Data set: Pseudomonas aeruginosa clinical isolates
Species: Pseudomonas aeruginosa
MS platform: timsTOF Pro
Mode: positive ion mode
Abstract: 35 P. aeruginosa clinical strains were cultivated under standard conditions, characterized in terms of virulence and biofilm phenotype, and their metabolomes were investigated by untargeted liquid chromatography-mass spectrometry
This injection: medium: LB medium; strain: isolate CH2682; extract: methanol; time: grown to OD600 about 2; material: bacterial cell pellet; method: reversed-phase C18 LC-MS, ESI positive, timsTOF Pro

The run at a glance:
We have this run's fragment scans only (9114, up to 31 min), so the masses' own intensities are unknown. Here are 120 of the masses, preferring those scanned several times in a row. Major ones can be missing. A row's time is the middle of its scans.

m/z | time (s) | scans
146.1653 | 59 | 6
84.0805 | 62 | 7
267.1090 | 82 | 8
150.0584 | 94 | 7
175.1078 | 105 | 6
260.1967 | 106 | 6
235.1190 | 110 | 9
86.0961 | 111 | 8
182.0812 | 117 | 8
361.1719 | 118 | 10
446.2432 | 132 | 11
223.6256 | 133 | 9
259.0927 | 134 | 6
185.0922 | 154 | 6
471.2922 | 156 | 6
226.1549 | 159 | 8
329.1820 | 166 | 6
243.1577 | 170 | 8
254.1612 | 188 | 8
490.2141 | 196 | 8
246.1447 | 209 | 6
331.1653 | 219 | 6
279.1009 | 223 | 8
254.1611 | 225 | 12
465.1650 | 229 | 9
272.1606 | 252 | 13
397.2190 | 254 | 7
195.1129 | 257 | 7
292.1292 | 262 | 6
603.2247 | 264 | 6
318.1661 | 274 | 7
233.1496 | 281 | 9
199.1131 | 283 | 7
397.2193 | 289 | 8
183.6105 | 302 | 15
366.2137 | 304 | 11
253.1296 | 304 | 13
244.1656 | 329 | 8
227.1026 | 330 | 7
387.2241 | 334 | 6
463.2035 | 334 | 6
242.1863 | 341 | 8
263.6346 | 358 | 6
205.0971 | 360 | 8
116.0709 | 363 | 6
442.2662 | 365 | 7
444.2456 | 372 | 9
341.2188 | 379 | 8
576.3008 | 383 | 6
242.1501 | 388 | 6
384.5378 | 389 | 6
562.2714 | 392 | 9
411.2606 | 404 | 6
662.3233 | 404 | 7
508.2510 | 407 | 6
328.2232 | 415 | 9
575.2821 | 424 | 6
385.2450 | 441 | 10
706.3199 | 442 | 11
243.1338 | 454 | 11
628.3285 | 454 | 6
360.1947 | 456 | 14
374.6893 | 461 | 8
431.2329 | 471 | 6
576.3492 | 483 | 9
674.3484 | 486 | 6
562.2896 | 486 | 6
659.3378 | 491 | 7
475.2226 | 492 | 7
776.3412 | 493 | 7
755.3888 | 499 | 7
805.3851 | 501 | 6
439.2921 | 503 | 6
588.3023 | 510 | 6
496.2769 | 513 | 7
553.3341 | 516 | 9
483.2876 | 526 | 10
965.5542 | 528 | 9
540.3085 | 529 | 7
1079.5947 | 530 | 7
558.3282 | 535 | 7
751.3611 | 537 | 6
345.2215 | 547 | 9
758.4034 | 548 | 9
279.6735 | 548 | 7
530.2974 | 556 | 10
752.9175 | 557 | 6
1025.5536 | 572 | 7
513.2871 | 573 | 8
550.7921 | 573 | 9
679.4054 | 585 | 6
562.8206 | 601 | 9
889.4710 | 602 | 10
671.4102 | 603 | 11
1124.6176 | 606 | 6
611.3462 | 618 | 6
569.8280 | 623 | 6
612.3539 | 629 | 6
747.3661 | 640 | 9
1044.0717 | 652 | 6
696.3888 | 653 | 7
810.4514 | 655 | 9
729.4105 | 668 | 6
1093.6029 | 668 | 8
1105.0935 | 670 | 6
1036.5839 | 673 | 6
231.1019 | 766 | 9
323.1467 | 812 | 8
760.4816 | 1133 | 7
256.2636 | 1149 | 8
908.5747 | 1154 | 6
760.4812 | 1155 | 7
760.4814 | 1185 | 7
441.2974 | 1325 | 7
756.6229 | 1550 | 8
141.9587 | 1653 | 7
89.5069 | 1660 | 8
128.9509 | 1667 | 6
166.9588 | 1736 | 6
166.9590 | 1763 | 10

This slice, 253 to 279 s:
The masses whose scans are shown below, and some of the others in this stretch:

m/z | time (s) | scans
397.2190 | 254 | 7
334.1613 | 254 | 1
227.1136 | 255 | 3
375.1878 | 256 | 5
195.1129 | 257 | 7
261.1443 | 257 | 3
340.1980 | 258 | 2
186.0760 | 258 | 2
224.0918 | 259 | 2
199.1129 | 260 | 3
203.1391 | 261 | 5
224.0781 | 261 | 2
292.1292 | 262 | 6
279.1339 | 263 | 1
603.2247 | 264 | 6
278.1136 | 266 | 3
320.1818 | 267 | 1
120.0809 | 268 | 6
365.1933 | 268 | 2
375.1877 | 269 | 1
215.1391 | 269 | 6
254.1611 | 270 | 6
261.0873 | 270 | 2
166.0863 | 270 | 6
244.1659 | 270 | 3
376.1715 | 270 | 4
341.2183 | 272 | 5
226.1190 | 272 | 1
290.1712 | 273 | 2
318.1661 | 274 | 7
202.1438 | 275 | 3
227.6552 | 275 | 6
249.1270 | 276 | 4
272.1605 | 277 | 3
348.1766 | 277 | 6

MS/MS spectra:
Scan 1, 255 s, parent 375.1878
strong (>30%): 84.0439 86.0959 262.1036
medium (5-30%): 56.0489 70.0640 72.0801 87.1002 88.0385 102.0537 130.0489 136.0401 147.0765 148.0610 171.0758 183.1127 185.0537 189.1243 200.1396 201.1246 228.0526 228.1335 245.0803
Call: Ion C15H27N4O7+, likely [M+H]+ of C15H26N4O7; structure open. Confidence 0.95. Class: Polypeptides.
Candidates for C15H26N4O7 [M+H]+, with the chance of each: Leu-Asn-Glu, CC(C)CC(N)C(=O)NC(CC(N)=O)C(=O)NC(CCC(=O)O)C(=O)O: 27%; Ile-Asn-Glu, CCC(C)C(N)C(=O)NC(CC(N)=O)C(=O)NC(CCC(=O)O)C(=O)O: 6%; none of these: 67%
Peak formulas, by exact mass: 56.0489 C3H6N+; 72.0801 C4H10N+; 84.0439 C4H6NO+; 86.0959 C5H12N+; 88.0385 C3H6NO2+; 136.0401 C7H6NO2+; 147.0765 C5H11N2O3+; 148.0610 C5H10NO4+; 171.0758 C7H11N2O3+; 183.1127 C9H15N2O2+; 189.1243 C8H17N2O3+; 200.1396 C9H18N3O2+; 228.1335 C10H18N3O3+; 262.1036 C9H16N3O6+

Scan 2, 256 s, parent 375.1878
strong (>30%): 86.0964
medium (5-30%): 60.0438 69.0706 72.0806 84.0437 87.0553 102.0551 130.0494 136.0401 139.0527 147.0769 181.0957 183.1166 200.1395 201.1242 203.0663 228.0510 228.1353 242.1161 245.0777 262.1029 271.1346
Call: Ion C15H27N4O7+, likely [M+H]+ of C15H26N4O7; structure open. Confidence 0.95. Class: Polypeptides.
Candidates for C15H26N4O7 [M+H]+, with the chance of each: Leu-Asn-Glu, CC(C)CC(N)C(=O)NC(CC(N)=O)C(=O)NC(CCC(=O)O)C(=O)O: 27%; Ile-Asn-Glu, CCC(C)C(N)C(=O)NC(CC(N)=O)C(=O)NC(CCC(=O)O)C(=O)O: 6%; none of these: 67%
Peak formulas, by exact mass: 60.0438 C2H6NO+; 69.0706 C5H9+; 72.0806 C4H10N+; 84.0437 C4H6NO+; 86.0964 C5H12N+; 87.0553 C3H7N2O+; 102.0551 C4H8NO2+; 130.0494 C5H8NO3+; 136.0401 C7H6NO2+; 147.0769 C5H11N2O3+; 200.1395 C9H18N3O2+; 201.1242 C9H17N2O3+; 203.0663 C7H11N2O5+; 228.0510 C9H10NO6+; 228.1353 C10H18N3O3+; 245.0777 C9H13N2O6+; 262.1029 C9H16N3O6+

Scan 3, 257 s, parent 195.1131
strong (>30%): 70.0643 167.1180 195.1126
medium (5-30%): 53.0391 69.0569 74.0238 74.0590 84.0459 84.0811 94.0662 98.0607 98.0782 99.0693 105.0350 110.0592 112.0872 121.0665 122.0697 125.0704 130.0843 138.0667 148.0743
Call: Best ion formula, uncertain: C10H15N2O2+. Confidence 0.83.
Candidates for C10H14N2O2 [M+H]+, with the chance of each: O=C1C2CCCN2C(=O)C2CCCN12: 14%; O=C1NC2(CC2)C(=O)N2CCCCC12: 3%; none of these: 83%
Peak formulas, by exact mass: 53.0391 C4H5+; 70.0643 C4H8N+; 74.0238 C2H4NO2+; 84.0811 C5H10N+; 94.0662 C6H8N+; 98.0607 C5H8NO+ loss of C5H7NO; 110.0592 C6H8NO+ loss of C4H7NO; 125.0704 C6H9N2O+ loss of C4H6O; 138.0667 C8H10O2+•; 167.1180 C9H15N2O+ loss of CO; 195.1126 C10H15N2O2+ precursor

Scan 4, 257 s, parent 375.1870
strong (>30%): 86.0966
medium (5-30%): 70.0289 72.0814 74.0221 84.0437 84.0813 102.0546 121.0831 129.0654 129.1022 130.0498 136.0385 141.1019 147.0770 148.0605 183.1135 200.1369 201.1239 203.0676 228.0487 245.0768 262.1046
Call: Ion C15H27N4O7+, likely [M+H]+ of C15H26N4O7; structure open. Confidence 0.94.
Peak formulas, by exact mass: 70.0289 C3H4NO+; 72.0814 C4H10N+; 84.0437 C4H6NO+; 84.0813 C5H10N+; 86.0966 C5H12N+; 102.0546 C4H8NO2+; 129.0654 C5H9N2O2+; 129.1022 C6H13N2O+; 130.0498 C5H8NO3+; 136.0385 C7H6NO2+; 141.1019 C7H13N2O+; 147.0770 C5H11N2O3+; 148.0605 C5H10NO4+; 183.1135 C9H15N2O2+; 201.1239 C9H17N2O3+; 245.0768 C9H13N2O6+

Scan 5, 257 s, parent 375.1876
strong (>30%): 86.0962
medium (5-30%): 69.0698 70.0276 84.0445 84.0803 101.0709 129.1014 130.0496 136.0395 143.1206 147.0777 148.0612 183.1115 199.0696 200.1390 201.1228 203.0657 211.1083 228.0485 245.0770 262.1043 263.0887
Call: Ion C15H27N4O7+, likely [M+H]+ of C15H26N4O7; structure open. Confidence 0.95. Class: Polypeptides.
Candidates for C15H26N4O7 [M+H]+, with the chance of each: Leu-Asn-Glu, CC(C)CC(N)C(=O)NC(CC(N)=O)C(=O)NC(CCC(=O)O)C(=O)O: 27%; Ile-Asn-Glu, CCC(C)C(N)C(=O)NC(CC(N)=O)C(=O)NC(CCC(=O)O)C(=O)O: 6%; none of these: 67%
Peak formulas, by exact mass: 69.0698 C5H9+; 84.0445 C4H6NO+; 84.0803 C5H10N+; 86.0962 C5H12N+; 101.0709 C4H9N2O+; 129.1014 C6H13N2O+; 130.0496 C5H8NO3+; 136.0395 C7H6NO2+; 148.0612 C5H10NO4+; 200.1390 C9H18N3O2+; 201.1228 C9H17N2O3+; 203.0657 C7H11N2O5+; 211.1083 C10H15N2O3+; 228.0485 C7H8N4O5+•; 245.0770 C9H13N2O6+; 262.1043 C9H16N3O6+

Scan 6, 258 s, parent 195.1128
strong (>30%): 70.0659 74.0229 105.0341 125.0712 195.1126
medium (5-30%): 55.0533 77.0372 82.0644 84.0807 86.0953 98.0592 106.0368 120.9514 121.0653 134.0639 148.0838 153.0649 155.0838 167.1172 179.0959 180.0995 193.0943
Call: Ion C10H15N2O2+, likely [M+H]+ of C10H14N2O2; structure open. Confidence 0.83.
Candidates for C10H14N2O2 [M+H]+, with the chance of each: O=C1C2CCCN2C(=O)C2CCCN12: 38%; 3,6-dicyclopropylpiperazine-2,5-dione, O=C1NC(C2CC2)C(=O)NC1C1CC1: 3%; none of these: 59%
Peak formulas, by exact mass: 55.0533 C4H7+; 70.0659 C4H8N+; 74.0229 C2H4NO2+; 82.0644 C5H8N+; 84.0807 C5H10N+; 98.0592 C5H8NO+ loss of C5H7NO; 105.0341 C7H5O+ loss of C3H10N2O; 121.0653 C8H9O+ loss of C2H6N2O; 125.0712 C6H9N2O+ loss of C4H6O; 167.1172 C9H15N2O+ loss of CO; 195.1126 C10H15N2O2+ precursor

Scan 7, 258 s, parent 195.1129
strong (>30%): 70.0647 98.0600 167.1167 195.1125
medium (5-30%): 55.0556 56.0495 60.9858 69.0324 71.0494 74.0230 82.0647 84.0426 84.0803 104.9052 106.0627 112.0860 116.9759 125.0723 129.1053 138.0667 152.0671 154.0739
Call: Best ion formula, uncertain: C10H15N2O2+.

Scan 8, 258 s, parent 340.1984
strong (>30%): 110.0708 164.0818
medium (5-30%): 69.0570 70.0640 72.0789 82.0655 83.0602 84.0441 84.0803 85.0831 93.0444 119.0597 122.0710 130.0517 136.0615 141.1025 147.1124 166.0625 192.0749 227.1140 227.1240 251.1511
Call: Fragments with one fitting formula: 147.1124 C6H15N2O2+, 141.1025 C7H13N2O+, 122.0710 C6H8N3+, 110.0708 C5H8N3+, 93.0444 C5H5N2+, 84.0803 C5H10N+, 84.0441 C4H6NO+, 83.0602 C4H7N2+, 82.0655 C5H8N+. Formula candidates: C15H26N5O4+ 0.12.

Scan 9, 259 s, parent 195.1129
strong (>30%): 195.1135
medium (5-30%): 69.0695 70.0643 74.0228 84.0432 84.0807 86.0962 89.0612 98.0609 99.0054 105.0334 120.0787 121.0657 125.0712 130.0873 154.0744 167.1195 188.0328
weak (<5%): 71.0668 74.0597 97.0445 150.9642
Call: Ion C10H15N2O2+, likely [M+H]+ of C10H14N2O2; structure open. Confidence 0.81.
Candidates for C10H14N2O2 [M+H]+, with the chance of each: O=C1C2CCCN2C(=O)C2CCCN12: 31%; none of these: 69%
Peak formulas, by exact mass: 69.0695 C5H9+; 70.0643 C4H8N+; 74.0228 C2H4NO2+; 74.0597 C3H8NO+; 84.0807 C5H10N+; 86.0962 C5H12N+; 98.0609 C5H8NO+ loss of C5H7NO; 105.0334 C7H5O+ loss of C3H10N2O; 121.0657 C8H9O+ loss of C2H6N2O; 125.0712 C6H9N2O+ loss of C4H6O; 130.0873 C6H12NO2+ loss of C4H3N; 154.0744 C7H10N2O2+•; 195.1135 C10H15N2O2+ precursor

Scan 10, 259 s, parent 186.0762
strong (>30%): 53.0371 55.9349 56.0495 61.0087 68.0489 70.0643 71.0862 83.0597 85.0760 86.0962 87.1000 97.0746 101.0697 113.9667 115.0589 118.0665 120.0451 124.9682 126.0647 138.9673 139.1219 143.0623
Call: Best ion formula, uncertain: C8H12NO4+. Some main peaks are unassigned, so the spectrum may be mixed.

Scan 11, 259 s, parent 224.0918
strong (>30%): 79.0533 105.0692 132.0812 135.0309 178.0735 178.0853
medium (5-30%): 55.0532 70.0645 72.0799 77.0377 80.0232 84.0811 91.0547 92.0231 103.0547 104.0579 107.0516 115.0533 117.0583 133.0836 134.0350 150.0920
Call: Ion C11H14NO4+, likely [M+H]+ of C11H13NO4; structure open. Confidence 0.82.
Peak formulas, by exact mass: 70.0645 C4H8N+; 72.0799 C4H10N+; 77.0377 C6H5+; 79.0533 C6H7+; 84.0811 C5H10N+; 91.0547 C7H7+; 103.0547 C8H7+; 105.0692 C8H9+; 117.0583 C8H7N+•; 132.0812 C9H10N+ loss of C2H4O4; 135.0309 C7H5NO2+•; 150.0920 C9H12NO+ loss of C2H2O3

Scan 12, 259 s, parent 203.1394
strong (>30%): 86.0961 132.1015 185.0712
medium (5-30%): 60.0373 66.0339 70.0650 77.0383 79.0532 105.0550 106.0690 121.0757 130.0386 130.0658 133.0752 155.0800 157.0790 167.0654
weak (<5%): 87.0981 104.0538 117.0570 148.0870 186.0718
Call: Ion C9H19N2O3+, likely [M+H]+ of C9H18N2O3; structure open. Confidence 0.90.
Candidates for C9H18N2O3 [M+H]+, with the chance of each: Ala-Leu, CC(C)CC(NC(=O)C(C)N)C(=O)O: 26%; Ala-Ile, CCC(C)C(NC(=O)C(C)N)C(=O)O: 12%; H-Beta-Ala-Leu-OH, CC(C)CC(NC(=O)CCN)C(=O)O: 10%; none of these: 52%
Peak formulas, by exact mass: 66.0339 C4H4N+; 70.0650 C4H8N+; 77.0383 C6H5+; 86.0961 C5H12N+; 105.0550 C4H9O3+ loss of C5H10N2; 121.0757 C7H9N2+; 132.1015 C6H14NO2+ loss of C3H5NO; 133.0752 C8H9N2+

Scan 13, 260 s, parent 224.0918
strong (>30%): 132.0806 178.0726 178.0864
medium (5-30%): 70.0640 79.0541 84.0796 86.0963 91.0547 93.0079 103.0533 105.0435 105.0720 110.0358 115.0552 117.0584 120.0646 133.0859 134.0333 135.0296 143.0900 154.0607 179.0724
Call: Ion C11H14NO4+, likely [M+H]+ of C11H13NO4; structure open. Confidence 0.79.
Peak formulas, by exact mass: 79.0541 C6H7+; 91.0547 C7H7+; 115.0552 C9H7+; 117.0584 C8H7N+•; 132.0806 C9H10N+ loss of C2H4O4; 178.0864 C10H12NO2+ loss of CH2O2

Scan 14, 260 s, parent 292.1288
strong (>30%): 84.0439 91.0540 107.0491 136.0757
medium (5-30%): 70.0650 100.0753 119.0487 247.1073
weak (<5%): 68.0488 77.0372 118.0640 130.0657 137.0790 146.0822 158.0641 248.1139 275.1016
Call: Ion C14H18N3O4+, likely [M+H]+ of C14H17N3O4; structure open. Confidence 0.81. Class: Carboxylic acids and derivatives.
Peak formulas, by exact mass: 70.0650 C4H8N+; 84.0439 C4H6NO+; 91.0540 C7H7+; 100.0753 C5H10NO+; 107.0491 C7H7O+; 119.0487 C8H7O+; 136.0757 C8H10NO+; 247.1073 C13H15N2O3+ loss of CH3NO

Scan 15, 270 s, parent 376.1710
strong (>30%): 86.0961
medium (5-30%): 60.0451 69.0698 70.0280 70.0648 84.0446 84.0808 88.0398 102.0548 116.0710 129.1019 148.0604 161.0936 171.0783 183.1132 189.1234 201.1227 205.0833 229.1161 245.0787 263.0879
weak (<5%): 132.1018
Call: Ion C15H26N3O8+, likely [M+H]+ of C15H25N3O8; structure open. Confidence 0.96.
Candidates for C15H25N3O8 [M+H]+, with the chance of each: Ile-Asp-Glu, CCC(C)C(N)C(=O)NC(CC(=O)O)C(=O)NC(CCC(=O)O)C(=O)O: 23%; Leu-Asp-Glu, CC(C)CC(N)C(=O)NC(CC(=O)O)C(=O)NC(CCC(=O)O)C(=O)O: 4%; none of these: 73%
Peak formulas, by exact mass: 60.0451 C2H6NO+; 69.0698 C5H9+; 70.0280 C3H4NO+; 70.0648 C4H8N+; 84.0446 C4H6NO+; 84.0808 C5H10N+; 86.0961 C5H12N+; 88.0398 C3H6NO2+; 102.0548 C4H8NO2+; 116.0710 C5H10NO2+; 129.1019 C6H13N2O+; 132.1018 C6H14NO2+; 148.0604 C5H10NO4+; 183.1132 C9H15N2O2+; 189.1234 C8H17N2O3+; 201.1227 C9H17N2O3+; 263.0879 C9H15N2O7+

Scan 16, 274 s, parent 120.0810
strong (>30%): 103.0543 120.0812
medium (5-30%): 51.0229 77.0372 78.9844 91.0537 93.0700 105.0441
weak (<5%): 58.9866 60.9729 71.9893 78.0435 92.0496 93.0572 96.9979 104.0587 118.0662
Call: Ion formula C8H10N+; adduct and structure open. Possibly formed in the source. Confidence 1.00.
Peak formulas, by exact mass: 51.0229 C4H3+ loss of C4H7N; 91.0537 C7H7+ loss of CH3N; 93.0700 C7H9+ loss of HCN; 103.0543 C8H7+ loss of NH3; 120.0812 C8H10N+ precursor

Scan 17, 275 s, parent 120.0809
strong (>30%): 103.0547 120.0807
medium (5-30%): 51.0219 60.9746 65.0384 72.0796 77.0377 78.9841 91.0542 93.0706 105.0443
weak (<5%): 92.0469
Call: Ion formula C8H10N+; adduct and structure open. Possibly formed in the source. Confidence 1.00.
Peak formulas, by exact mass: 65.0384 C5H5+ loss of C3H5N; 77.0377 C6H5+ loss of C2H5N; 91.0542 C7H7+ loss of CH3N; 93.0706 C7H9+ loss of HCN; 103.0547 C8H7+ loss of NH3; 120.0807 C8H10N+ precursor

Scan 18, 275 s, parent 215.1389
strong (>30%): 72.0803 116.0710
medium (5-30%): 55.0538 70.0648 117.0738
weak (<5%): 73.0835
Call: Neutral formula C10H18N2O3 ([M+H]+); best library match Valylproline, SMILES CC(C)C(N)C(=O)N1CCCC1C(=O)O. (Organic acids and derivatives > Carboxylic acids and derivatives).
Peak formulas, by exact mass: 55.0538 C4H7+; 70.0648 C4H8N+ pyrrolinium (proline/pyrrolidine immonium); 72.0803 C4H10N+ valine immonium; 116.0710 C5H10NO2+ (piece *N1CCCC1C(=O)O)

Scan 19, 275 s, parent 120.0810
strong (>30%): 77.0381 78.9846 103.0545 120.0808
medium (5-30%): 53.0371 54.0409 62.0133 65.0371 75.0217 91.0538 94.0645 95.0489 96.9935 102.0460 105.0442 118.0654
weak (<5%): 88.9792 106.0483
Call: Ion formula C8H10N+; adduct and structure open. Possibly formed in the source. Confidence 1.00.
Peak formulas, by exact mass: 77.0381 C6H5+ loss of C2H5N; 91.0538 C7H7+ loss of CH3N; 94.0645 C6H8N+ loss of C2H2; 103.0545 C8H7+ loss of NH3; 120.0808 C8H10N+ precursor

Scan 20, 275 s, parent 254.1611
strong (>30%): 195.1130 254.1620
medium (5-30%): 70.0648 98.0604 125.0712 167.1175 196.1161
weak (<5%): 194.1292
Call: Ion formula C11H20N5O2+; adduct and structure open. Confidence 1.00. Class: Carboxylic acids and derivatives.
Peak formulas, by exact mass: 70.0648 C4H8N+; 98.0604 C5H8NO+; 125.0712 C6H9N2O+; 167.1175 C9H15N2O+ loss of C2H5N3O; 194.1292 C10H16N3O+ loss of CH4N2O; 195.1130 C10H15N2O2+ loss of CH5N3; 254.1620 C11H20N5O2+ precursor

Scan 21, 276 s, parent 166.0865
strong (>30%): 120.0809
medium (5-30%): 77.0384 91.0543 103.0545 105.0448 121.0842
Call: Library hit: Phenylalanine; C9H11NO2; [M+H]+; c1ccccc1CC(N)C(=O)O. Belongs to Carboxylic acids and derivatives.
Peak formulas, by exact mass: 77.0384 C6H5+ phenyl; 91.0543 C7H7+ benzyl/tropylium; 103.0545 C8H7+ loss of CH5NO2; 120.0809 C8H10N+ phenylalanine immonium

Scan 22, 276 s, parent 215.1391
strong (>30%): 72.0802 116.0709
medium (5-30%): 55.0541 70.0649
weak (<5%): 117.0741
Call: C10H18N2O3, seen as [M+H]+. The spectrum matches Valylproline, O=C(C(N)C(C)C)N1CCCC1C(=O)O (MSI level 2). (Organic acids and derivatives > Carboxylic acids and derivatives).
Peak formulas, by exact mass: 55.0541 C4H7+; 70.0649 C4H8N+ pyrrolinium (proline/pyrrolidine immonium); 72.0802 C4H10N+ valine immonium; 116.0709 C5H10NO2+ (piece *N1CCCC1C(=O)O)

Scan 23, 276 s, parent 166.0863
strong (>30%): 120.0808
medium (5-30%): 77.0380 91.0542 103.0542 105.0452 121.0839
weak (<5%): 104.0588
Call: C9H11NO2, seen as [M+H]+; assigned to Phenylalanine, NC(Cc1ccccc1)C(=O)O. Confidence 0.93. Class: Carboxylic acids and derivatives.
Candidates for C9H11NO2 [M+H]+, with the chance of each: Phenylalanine, NC(Cc1ccccc1)C(=O)O: 93%; none of these: 7%
Peak formulas, by exact mass: 77.0380 C6H5+ phenyl; 91.0542 C7H7+ benzyl/tropylium; 103.0542 C8H7+ loss of CH5NO2; 120.0808 C8H10N+ phenylalanine immonium

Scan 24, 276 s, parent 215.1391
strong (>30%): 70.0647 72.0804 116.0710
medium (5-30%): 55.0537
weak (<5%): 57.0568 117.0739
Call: Valylproline, C10H18N2O3, [M+H]+, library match (level 2). SMILES CC(C)C(N)C(=O)N1CCCC1C(=O)O. Class: Organic acids and derivatives > Carboxylic acids and derivatives.
Peak formulas, by exact mass: 55.0537 C4H7+; 70.0647 C4H8N+ pyrrolinium (proline/pyrrolidine immonium); 72.0804 C4H10N+ valine immonium; 116.0710 C5H10NO2+ (piece *N1CCCC1C(=O)O)

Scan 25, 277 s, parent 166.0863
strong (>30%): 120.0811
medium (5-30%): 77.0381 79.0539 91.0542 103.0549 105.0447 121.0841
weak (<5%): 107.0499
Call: Ion formula C9H12NO2+; adduct and structure open. Confidence 1.00. Class: Carboxylic acids and derivatives.
Peak formulas, by exact mass: 77.0381 C6H5+ loss of C3H7NO2; 79.0539 C6H7+ loss of C3H5NO2; 91.0542 C7H7+ loss of C2H5NO2; 103.0549 C8H7+ loss of CH5NO2; 120.0811 C8H10N+ loss of CH2O2

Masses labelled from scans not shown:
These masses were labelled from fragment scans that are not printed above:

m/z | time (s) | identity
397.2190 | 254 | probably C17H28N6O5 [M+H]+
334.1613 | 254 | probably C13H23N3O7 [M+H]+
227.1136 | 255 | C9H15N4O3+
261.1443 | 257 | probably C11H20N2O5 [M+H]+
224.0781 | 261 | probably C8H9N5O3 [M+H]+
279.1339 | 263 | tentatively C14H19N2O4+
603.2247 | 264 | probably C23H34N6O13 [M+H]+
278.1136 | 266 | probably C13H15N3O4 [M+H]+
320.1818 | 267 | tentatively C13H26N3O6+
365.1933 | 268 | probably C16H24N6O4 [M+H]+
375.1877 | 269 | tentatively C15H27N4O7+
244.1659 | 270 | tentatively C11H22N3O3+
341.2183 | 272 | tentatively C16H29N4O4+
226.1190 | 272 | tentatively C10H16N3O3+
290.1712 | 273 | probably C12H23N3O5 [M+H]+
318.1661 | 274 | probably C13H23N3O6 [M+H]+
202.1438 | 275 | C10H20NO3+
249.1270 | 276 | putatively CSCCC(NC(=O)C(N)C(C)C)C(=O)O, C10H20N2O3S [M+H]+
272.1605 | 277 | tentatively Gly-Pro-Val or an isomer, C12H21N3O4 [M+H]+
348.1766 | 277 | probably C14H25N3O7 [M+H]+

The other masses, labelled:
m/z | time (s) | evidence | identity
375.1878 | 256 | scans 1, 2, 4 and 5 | probably C15H26N4O7 [M+H]+
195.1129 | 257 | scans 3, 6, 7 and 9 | probably C10H14N2O2 [M+H]+
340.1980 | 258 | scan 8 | unassigned
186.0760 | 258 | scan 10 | tentatively C8H12NO4+ (the spectrum may be mixed)
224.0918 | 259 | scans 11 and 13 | probably C11H13NO4 [M+H]+
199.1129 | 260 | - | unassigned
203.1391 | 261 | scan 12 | probably C9H18N2O3 [M+H]+
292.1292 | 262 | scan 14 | probably C14H17N3O4 [M+H]+
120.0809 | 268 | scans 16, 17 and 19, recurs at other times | C8H10N+ (perhaps background, or a peak's tail)
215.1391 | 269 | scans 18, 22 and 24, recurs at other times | putatively Valylproline, C10H18N2O3 [M+H]+ (perhaps background, or a peak's tail)
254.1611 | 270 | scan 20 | C11H20N5O2+
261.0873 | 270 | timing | probably [M+H-NH3]+ of the molecule that gives 278.1136 (C13H15N3O4)
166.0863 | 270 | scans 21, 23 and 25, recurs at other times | putatively Phenylalanine, C9H11NO2 [M+H]+ (perhaps background, or a peak's tail)
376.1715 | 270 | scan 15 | probably C15H25N3O8 [M+H]+
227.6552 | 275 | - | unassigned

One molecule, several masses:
- At 266 s, 2 masses probably come from one molecule, C13H15N3O4: 278.1136 [M+H]+ and 261.0873 [M+H-NH3]+.